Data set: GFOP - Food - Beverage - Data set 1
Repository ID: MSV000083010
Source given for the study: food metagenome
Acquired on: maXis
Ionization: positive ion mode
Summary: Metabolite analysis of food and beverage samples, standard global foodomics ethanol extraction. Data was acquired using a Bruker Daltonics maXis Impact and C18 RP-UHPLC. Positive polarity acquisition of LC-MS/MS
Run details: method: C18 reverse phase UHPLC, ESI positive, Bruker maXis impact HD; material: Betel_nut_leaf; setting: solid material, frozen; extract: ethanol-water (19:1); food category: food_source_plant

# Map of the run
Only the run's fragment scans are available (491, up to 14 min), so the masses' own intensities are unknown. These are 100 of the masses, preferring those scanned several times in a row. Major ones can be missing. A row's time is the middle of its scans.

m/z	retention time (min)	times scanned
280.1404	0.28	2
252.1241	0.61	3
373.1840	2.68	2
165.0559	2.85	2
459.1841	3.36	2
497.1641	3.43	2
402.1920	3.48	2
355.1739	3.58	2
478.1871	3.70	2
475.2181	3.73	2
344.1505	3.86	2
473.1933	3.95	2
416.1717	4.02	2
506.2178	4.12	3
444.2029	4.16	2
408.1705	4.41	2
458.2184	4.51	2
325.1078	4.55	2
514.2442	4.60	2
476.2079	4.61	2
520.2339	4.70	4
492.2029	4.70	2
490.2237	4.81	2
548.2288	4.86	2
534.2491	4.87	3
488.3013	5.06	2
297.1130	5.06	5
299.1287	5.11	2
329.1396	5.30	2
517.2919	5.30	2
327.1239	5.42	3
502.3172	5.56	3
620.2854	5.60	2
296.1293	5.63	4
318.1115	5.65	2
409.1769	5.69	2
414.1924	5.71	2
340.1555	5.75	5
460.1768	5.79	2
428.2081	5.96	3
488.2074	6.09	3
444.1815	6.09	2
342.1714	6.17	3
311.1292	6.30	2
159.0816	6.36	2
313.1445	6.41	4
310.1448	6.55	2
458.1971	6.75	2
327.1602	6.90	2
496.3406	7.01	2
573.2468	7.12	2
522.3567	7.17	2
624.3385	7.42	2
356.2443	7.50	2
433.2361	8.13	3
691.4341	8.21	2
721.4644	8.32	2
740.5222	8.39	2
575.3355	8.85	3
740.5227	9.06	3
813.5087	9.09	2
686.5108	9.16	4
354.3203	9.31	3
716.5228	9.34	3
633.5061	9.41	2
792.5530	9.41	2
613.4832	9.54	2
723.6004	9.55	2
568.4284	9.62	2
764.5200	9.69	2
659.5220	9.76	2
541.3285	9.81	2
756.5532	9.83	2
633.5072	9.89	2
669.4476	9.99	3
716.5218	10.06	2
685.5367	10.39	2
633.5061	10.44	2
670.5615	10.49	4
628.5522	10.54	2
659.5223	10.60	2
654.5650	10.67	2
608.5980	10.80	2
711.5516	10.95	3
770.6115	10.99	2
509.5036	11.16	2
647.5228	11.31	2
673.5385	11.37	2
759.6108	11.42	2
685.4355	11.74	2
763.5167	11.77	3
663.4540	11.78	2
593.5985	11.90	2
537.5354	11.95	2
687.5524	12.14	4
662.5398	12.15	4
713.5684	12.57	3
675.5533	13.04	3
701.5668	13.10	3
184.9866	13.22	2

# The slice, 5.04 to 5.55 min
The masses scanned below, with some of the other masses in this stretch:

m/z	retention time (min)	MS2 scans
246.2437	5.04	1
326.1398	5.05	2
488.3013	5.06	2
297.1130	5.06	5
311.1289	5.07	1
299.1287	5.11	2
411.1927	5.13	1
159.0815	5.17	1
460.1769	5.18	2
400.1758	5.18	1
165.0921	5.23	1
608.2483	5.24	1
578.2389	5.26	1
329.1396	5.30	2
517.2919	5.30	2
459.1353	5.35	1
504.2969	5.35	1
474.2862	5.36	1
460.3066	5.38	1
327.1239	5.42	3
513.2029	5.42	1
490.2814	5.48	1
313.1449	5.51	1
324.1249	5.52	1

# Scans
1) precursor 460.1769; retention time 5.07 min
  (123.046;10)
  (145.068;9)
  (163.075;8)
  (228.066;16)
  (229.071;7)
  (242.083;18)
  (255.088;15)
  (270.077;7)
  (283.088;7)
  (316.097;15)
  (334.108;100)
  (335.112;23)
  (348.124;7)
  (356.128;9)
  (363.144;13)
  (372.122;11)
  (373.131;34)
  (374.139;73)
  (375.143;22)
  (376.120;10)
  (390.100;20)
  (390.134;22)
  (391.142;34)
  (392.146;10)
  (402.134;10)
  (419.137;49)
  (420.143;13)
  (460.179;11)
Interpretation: Candidate ion formulas, none certain: C27H26NO6+, score 0.26.

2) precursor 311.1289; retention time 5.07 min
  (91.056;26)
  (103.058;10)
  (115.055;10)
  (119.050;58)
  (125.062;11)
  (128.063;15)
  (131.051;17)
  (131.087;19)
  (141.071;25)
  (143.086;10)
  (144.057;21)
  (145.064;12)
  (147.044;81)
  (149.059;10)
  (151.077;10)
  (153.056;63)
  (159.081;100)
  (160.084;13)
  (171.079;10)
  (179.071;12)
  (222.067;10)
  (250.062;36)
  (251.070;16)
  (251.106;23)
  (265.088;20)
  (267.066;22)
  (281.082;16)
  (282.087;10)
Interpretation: Ion formula C19H19O4+; adduct and structure open.
Annotated peaks: 91.056 C7H7+; 115.055 C9H7+ loss of C10H12O4; 119.050 C8H7O+ loss of C11H12O3; 125.062 C7H9O2+ loss of C12H10O2; 131.051 C9H7O+ loss of C10H12O3; 131.087 C10H11+ loss of C9H8O4; 141.071 C11H9+ loss of C8H10O4; 143.086 C11H11+ loss of C8H8O4; 147.044 C9H7O2+ loss of C10H12O2; 151.077 C9H11O2+ loss of C10H8O2; 153.056 C8H9O3+ loss of C11H10O; 159.081 C11H11O+ loss of C8H8O3; 179.071 C10H11O3+ loss of C9H8O; 251.070 C16H11O3+ loss of C3H8O; 265.088 C17H13O3+ loss of C2H6O; 267.066 C16H11O4+ loss of C3H8; 281.082 C17H13O4+ loss of C2H6

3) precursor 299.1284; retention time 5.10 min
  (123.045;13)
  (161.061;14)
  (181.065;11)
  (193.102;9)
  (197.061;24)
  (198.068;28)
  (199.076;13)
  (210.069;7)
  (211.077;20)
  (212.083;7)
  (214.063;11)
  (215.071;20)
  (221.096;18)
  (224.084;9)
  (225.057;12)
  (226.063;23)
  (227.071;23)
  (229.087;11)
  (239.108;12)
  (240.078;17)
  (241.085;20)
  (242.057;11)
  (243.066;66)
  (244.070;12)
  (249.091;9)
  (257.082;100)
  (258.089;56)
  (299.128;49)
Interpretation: Ion C18H19O4+, likely [M+H]+ of C18H18O4; structure open.
Annotated peaks: 123.045 C7H7O2+ loss of C11H12O2; 161.061 C10H9O2+ loss of C8H10O2; 181.065 C13H9O+ loss of C5H10O3; 193.102 C15H13+ loss of C3H6O4; 197.061 C13H9O2+ loss of C5H10O2; 199.076 C13H11O2+ loss of C5H8O2; 211.077 C14H11O2+ loss of C4H8O2; 215.071 C13H11O3+ loss of C5H8O; 221.096 C16H13O+ loss of C2H6O3; 225.057 C14H9O3+ loss of C4H10O; 227.071 C14H11O3+ loss of C4H8O; 229.087 C14H13O3+ loss of C4H6O; 239.108 C16H15O2+ loss of C2H4O2; 243.066 C14H11O4+ loss of C4H8; 249.091 C17H13O2+; 257.082 C15H13O4+ loss of C3H6; 299.128 C18H19O4+ precursor

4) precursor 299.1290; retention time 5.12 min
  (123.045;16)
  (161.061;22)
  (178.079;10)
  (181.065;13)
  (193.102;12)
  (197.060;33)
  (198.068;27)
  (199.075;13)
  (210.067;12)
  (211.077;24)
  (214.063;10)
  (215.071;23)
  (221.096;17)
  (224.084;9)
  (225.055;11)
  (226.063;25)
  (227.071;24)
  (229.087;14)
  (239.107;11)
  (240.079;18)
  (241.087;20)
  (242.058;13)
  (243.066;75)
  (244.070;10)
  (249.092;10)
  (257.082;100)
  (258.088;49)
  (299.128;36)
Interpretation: Ion C18H19O4+, likely [M+H]+ of C18H18O4; structure open.
Annotated peaks: 123.045 C7H7O2+ loss of C11H12O2; 161.061 C10H9O2+ loss of C8H10O2; 181.065 C13H9O+ loss of C5H10O3; 193.102 C15H13+ loss of C3H6O4; 197.060 C13H9O2+ loss of C5H10O2; 199.075 C13H11O2+ loss of C5H8O2; 211.077 C14H11O2+ loss of C4H8O2; 215.071 C13H11O3+ loss of C5H8O; 221.096 C16H13O+ loss of C2H6O3; 225.055 C14H9O3+ loss of C4H10O; 227.071 C14H11O3+ loss of C4H8O; 229.087 C14H13O3+ loss of C4H6O; 239.107 C16H15O2+ loss of C2H4O2; 241.087 C15H13O3+ loss of C3H6O; 243.066 C14H11O4+ loss of C4H8; 249.092 C17H13O2+; 257.082 C15H13O4+ loss of C3H6; 299.128 C18H19O4+ precursor

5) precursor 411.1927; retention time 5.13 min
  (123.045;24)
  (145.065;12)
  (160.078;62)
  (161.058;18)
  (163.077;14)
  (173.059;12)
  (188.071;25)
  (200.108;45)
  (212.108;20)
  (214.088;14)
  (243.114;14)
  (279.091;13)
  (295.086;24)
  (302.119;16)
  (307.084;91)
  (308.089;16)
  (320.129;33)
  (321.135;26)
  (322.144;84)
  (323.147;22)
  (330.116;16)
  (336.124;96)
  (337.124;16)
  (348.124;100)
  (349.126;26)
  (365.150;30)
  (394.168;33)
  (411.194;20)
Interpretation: Ion C23H27N2O5+, likely [M+H]+ of C23H26N2O5; structure open.
Annotated peaks: 123.045 C7H7O2+; 145.065 C10H9O+; 160.078 C10H10NO+; 161.058 C5H9N2O4+; 163.077 C10H11O2+; 188.071 C11H10NO2+; 200.108 C13H14NO+; 212.108 C14H14NO+ loss of C9H13NO4; 214.088 C13H12NO2+ loss of C10H15NO3; 243.114 C14H15N2O2+ loss of C9H12O3; 302.119 C20H16NO2+; 320.129 C20H18NO3+ loss of C3H9NO2; 322.144 C20H20NO3+ loss of C3H7NO2; 330.116 C21H16NO3+; 336.124 C20H18NO4+ loss of C3H9NO; 337.124 C19H17N2O4+ loss of C4H10O; 348.124 C21H18NO4+; 365.150 C21H21N2O4+ loss of C2H6O; 394.168 C23H24NO5+ loss of NH3; 411.194 C23H27N2O5+ precursor

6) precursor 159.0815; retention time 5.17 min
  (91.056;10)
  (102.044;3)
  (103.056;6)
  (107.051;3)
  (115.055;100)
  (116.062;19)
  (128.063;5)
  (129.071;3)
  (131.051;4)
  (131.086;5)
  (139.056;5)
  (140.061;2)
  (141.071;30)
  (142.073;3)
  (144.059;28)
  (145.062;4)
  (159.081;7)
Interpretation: Ion formula C11H11O+; adduct and structure open.
Annotated peaks: 91.056 C7H7+ loss of C4H4O; 103.056 C8H7+ loss of C3H4O; 115.055 C9H7+ loss of C2H4O; 131.051 C9H7O+ loss of C2H4; 131.086 C10H11+ loss of CO; 141.071 C11H9+ loss of H2O; 159.081 C11H11O+ precursor

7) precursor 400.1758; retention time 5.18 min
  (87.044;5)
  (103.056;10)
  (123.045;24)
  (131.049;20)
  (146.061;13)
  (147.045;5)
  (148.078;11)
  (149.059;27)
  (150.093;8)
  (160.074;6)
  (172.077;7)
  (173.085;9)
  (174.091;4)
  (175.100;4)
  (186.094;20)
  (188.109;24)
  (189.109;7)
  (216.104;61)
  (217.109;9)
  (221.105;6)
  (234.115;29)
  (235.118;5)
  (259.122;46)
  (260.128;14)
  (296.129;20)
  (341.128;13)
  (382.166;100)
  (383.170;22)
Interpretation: Ion formula probably C22H26NO6+.
Annotated peaks: 87.044 C4H7O2+; 103.056 C8H7+; 123.045 C7H7O2+; 131.049 C9H7O+; 146.061 C9H8NO+; 147.045 C9H7O2+; 148.078 C9H10NO+; 150.093 C9H12NO+; 172.077 C11H10NO+; 175.100 C8H15O4+; 186.094 C12H12NO+; 188.109 C12H14NO+; 216.104 C13H14NO2+ loss of C9H12O4; 221.105 C9H17O6+ loss of C13H9N; 234.115 C13H16NO3+ loss of C9H10O3; 382.166 C22H24NO5+ loss of H2O

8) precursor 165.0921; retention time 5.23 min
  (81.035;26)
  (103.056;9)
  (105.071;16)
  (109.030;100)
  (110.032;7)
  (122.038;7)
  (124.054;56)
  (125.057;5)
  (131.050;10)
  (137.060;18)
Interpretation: Ion C10H13O2+, likely [M+H]+ of C10H12O2; structure open.
Annotated peaks: 81.035 C5H5O+ loss of C5H8O; 103.056 C8H7+ loss of C2H6O2; 105.071 C8H9+ loss of C2H4O2; 109.030 C6H5O2+ loss of C4H8; 131.050 C9H7O+; 137.060 C8H9O2+ loss of C2H4

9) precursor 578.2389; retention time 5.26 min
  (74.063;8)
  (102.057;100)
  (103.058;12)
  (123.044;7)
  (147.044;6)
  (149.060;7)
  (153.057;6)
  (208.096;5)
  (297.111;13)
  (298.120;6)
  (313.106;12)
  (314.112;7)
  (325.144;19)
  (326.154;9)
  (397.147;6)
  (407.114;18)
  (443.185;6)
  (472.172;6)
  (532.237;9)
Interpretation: Low-mass fragments fit 102.057 C4H8NO2+. Candidate ion formulas, none certain: C30H37NNaO9+, score 0.15.

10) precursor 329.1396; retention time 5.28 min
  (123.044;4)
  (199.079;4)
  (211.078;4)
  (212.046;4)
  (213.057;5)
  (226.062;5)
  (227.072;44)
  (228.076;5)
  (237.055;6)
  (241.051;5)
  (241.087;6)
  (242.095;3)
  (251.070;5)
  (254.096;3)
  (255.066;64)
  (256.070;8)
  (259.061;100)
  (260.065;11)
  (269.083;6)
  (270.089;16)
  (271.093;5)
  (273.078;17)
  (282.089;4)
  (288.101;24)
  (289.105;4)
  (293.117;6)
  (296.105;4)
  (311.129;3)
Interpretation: Ion C19H21O5+, likely [M+H]+ of C19H20O5; structure open.
Annotated peaks: 123.044 C7H7O2+; 211.078 C14H11O2+ loss of C5H10O3; 213.057 C13H9O3+ loss of C6H12O2; 227.072 C14H11O3+ loss of C5H10O2; 241.051 C14H9O4+ loss of C5H12O; 241.087 C15H13O3+ loss of C4H8O2; 255.066 C15H11O4+ loss of C4H10O; 259.061 C14H11O5+ loss of C5H10; 269.083 C16H13O4+ loss of C3H8O; 273.078 C15H13O5+ loss of C4H8

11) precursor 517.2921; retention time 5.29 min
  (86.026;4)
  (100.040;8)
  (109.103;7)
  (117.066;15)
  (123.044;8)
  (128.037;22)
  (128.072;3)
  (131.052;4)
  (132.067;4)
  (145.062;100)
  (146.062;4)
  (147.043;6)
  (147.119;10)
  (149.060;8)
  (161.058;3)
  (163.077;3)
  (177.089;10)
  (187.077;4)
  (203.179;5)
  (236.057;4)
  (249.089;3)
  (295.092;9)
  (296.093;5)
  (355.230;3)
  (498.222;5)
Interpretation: Low-mass fragments fit 147.119 C11H15+, 109.103 C8H13+. Candidate ion formulas, none certain: C28H41N2O7+, score 0.15.

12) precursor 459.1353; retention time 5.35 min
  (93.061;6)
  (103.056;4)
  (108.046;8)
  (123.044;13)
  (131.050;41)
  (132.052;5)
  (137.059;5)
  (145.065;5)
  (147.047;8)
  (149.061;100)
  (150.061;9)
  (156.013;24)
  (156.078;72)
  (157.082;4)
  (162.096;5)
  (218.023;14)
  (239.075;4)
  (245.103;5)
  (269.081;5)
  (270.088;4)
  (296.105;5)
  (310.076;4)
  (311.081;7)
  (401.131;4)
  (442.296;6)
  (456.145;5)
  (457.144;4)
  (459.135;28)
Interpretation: Ion formula probably C21H23N4O6S+.
Annotated peaks: 103.056 C8H7+; 108.046 C6H6NO+; 123.044 C7H7O2+; 131.050 C9H7O+; 149.061 C9H9O2+; 150.061 C5H12NO2S+; 156.013 C6H6NO2S+; 156.078 C6H10N3O2+; 162.096 C7H16NOS+; 239.075 C12H15O3S+; 296.105 C16H14N3O3+ loss of C5H9NO3S; 311.081 C15H11N4O4+ loss of C6H12O2S; 401.131 C19H21N4O4S+ loss of C2H2O2; 459.135 C21H23N4O6S+ precursor

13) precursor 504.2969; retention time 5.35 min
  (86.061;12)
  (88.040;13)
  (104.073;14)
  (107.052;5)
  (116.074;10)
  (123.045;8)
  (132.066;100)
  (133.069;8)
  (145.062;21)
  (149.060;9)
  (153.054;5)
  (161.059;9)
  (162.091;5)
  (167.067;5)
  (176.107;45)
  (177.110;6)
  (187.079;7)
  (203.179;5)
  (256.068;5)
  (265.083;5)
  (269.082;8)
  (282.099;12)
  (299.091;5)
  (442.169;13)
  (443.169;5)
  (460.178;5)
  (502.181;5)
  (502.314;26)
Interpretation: Low-mass fragments fit 132.066 C5H10NO3+, 104.073 C4H10NO2+, 88.040 C3H6NO2+, 86.061 C4H8NO+.

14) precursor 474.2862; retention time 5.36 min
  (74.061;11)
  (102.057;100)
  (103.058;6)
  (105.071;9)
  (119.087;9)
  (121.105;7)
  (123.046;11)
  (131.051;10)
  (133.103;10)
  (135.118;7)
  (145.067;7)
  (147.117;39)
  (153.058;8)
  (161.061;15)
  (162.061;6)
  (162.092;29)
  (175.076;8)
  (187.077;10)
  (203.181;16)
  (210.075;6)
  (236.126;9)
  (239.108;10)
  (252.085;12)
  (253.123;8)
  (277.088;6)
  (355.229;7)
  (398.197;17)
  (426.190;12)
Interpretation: Candidate ion formulas, none certain: C27H40NO6+, score 0.52. Under C27H40NO6+: fragment formulas: 355.229 C23H31O3+, 253.123 C17H17O2+, 252.085 C19H10N+, 239.108 C16H15O2+, 203.181 C15H23+, 187.077 C12H11O2+, 175.076 C11H11O2+, 162.092 C10H12NO+, 161.061 C10H9O2+, 147.117 C11H15+, 145.067 C10H9O+, 135.118 C10H15+, 133.103 C10H13+, 131.051 C9H7O+, 123.046 C7H7O2+, 119.087 C9H11+, 105.071 C8H9+, 102.057 C4H8NO2+, 74.061 C3H8NO+.

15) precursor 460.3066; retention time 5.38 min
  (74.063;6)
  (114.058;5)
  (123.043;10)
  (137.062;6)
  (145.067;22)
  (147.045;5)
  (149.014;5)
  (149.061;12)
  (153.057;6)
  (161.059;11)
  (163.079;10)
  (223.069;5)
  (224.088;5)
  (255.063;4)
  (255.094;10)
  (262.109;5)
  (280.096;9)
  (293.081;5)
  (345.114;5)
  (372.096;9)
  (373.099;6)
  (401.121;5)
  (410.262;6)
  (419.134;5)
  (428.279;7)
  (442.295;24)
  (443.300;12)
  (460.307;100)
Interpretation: Ion formula probably C27H42NO5+.

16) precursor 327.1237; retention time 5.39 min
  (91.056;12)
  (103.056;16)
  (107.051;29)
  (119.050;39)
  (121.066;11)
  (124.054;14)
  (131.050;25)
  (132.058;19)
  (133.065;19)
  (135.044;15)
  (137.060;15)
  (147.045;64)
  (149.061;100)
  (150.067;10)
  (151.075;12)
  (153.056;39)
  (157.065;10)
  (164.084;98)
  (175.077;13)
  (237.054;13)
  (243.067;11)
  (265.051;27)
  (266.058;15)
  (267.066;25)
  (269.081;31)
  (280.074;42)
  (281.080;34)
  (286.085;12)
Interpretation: Ion formula C19H19O5+; adduct and structure open.
Annotated peaks: 91.056 C7H7+; 103.056 C8H7+; 107.051 C7H7O+; 119.050 C8H7O+; 121.066 C8H9O+; 131.050 C9H7O+ loss of C10H12O4; 133.065 C9H9O+ loss of C10H10O4; 135.044 C8H7O2+ loss of C11H12O3; 137.060 C8H9O2+ loss of C11H10O3; 147.045 C9H7O2+ loss of C10H12O3; 149.061 C9H9O2+ loss of C10H10O3; 151.075 C9H11O2+ loss of C10H8O3; 153.056 C8H9O3+ loss of C11H10O2; 157.065 C11H9O+ loss of C8H10O4; 175.077 C11H11O2+ loss of C8H8O3; 243.067 C14H11O4+ loss of C5H8O; 265.051 C16H9O4+; 267.066 C16H11O4+ loss of C3H8O; 269.081 C16H13O4+ loss of C3H6O

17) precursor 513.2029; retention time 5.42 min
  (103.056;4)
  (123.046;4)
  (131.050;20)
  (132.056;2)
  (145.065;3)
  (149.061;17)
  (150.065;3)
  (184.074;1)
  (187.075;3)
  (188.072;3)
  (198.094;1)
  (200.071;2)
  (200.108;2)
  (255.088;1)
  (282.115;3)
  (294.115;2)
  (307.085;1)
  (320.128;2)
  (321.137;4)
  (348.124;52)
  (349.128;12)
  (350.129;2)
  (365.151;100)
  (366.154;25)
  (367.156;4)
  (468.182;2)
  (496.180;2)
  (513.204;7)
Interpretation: Candidate ion formulas, none certain: C30H29N2O6+, score 0.25; C22H33N4O8S+, score 0.23.

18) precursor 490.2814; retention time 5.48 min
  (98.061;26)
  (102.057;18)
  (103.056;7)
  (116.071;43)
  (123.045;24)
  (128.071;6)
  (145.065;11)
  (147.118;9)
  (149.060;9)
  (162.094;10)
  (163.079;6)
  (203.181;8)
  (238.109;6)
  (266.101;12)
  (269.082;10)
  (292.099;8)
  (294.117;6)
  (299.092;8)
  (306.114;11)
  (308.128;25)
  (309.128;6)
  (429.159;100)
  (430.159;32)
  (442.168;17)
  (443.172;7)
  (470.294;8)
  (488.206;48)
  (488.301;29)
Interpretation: Low-mass fragments fit 116.071 C5H10NO2+, 103.056 C8H7+, 102.057 C4H8NO2+.

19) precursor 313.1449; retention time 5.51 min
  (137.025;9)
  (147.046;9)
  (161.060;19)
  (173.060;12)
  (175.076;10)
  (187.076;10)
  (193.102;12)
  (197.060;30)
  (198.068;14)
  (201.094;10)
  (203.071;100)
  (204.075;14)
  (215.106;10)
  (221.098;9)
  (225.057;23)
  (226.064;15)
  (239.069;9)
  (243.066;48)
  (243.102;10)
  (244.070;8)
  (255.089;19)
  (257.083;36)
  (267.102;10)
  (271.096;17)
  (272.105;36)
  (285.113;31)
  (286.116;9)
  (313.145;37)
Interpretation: Ion formula C19H21O4+; adduct and structure open.
Annotated peaks: 137.025 C7H5O3+ loss of C12H16O; 147.046 C9H7O2+ loss of C10H14O2; 161.060 C10H9O2+ loss of C9H12O2; 173.060 C11H9O2+ loss of C8H12O2; 175.076 C11H11O2+ loss of C8H10O2; 187.076 C12H11O2+ loss of C7H10O2; 193.102 C15H13+ loss of C4H8O4; 197.060 C13H9O2+ loss of C6H12O2; 201.094 C13H13O2+ loss of C6H8O2; 203.071 C12H11O3+ loss of C7H10O; 221.098 C16H13O+ loss of C3H8O3; 225.057 C14H9O3+ loss of C5H12O; 243.066 C14H11O4+ loss of C5H10; 243.102 C15H15O3+ loss of C4H6O; 257.083 C15H13O4+ loss of C4H8; 267.102 C17H15O3+ loss of C2H6O; 285.113 C17H17O4+ loss of C2H4; 313.145 C19H21O4+ precursor

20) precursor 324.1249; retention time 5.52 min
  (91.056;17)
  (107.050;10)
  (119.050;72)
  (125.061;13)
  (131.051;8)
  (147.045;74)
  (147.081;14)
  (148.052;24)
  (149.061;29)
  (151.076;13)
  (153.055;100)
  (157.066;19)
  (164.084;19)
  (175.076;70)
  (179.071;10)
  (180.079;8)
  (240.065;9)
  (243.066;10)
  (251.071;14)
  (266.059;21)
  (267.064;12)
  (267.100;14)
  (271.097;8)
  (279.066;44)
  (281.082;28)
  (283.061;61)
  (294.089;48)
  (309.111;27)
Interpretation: Ion formula probably C19H18NO4+.
Annotated peaks: 91.056 C7H7+; 107.050 C7H7O+; 119.050 C8H7O+; 125.061 C7H9O2+ loss of C12H9NO2; 131.051 C9H7O+ loss of C10H11NO3; 147.045 C9H7O2+ loss of C10H11NO2; 147.081 C10H11O+ loss of C9H7NO3; 149.061 C9H9O2+ loss of C10H9NO2; 151.076 C9H11O2+ loss of C10H7NO2; 153.055 C8H9O3+ loss of C11H9NO; 157.066 C11H9O+ loss of C8H9NO3; 175.076 C11H11O2+ loss of C8H7NO2; 179.071 C10H11O3+ loss of C9H7NO; 240.065 C14H10NO3+ loss of C5H8O; 243.066 C14H11O4+ loss of C5H7N; 251.071 C16H11O3+ loss of C3H7NO; 271.097 C16H15O4+ loss of C3H3N; 279.066 C17H11O4+ loss of C2H7N; 281.082 C17H13O4+ loss of C2H5N

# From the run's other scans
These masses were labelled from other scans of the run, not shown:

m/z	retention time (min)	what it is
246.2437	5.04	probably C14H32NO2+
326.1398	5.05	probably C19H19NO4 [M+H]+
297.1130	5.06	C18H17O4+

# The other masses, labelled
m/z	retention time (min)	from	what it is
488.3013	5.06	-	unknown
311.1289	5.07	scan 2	C19H19O4+
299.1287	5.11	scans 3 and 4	probably C18H18O4 [M+H]+
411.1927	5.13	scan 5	probably C23H26N2O5 [M+H]+
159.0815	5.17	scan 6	C11H11O+
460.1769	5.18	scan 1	unknown
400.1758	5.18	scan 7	tentatively C22H26NO6+
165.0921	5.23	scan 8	probably C10H12O2 [M+H]+
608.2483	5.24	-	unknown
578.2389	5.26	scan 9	unknown
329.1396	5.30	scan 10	probably C19H20O5 [M+H]+
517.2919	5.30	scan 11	unknown
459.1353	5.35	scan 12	tentatively C21H23N4O6S+
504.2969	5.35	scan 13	unknown
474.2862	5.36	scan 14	unknown
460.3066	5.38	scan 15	tentatively C27H42NO5+
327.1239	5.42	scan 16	C19H19O5+
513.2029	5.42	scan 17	unknown
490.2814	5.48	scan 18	unknown
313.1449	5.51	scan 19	C19H21O4+
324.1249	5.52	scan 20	tentatively C19H18NO4+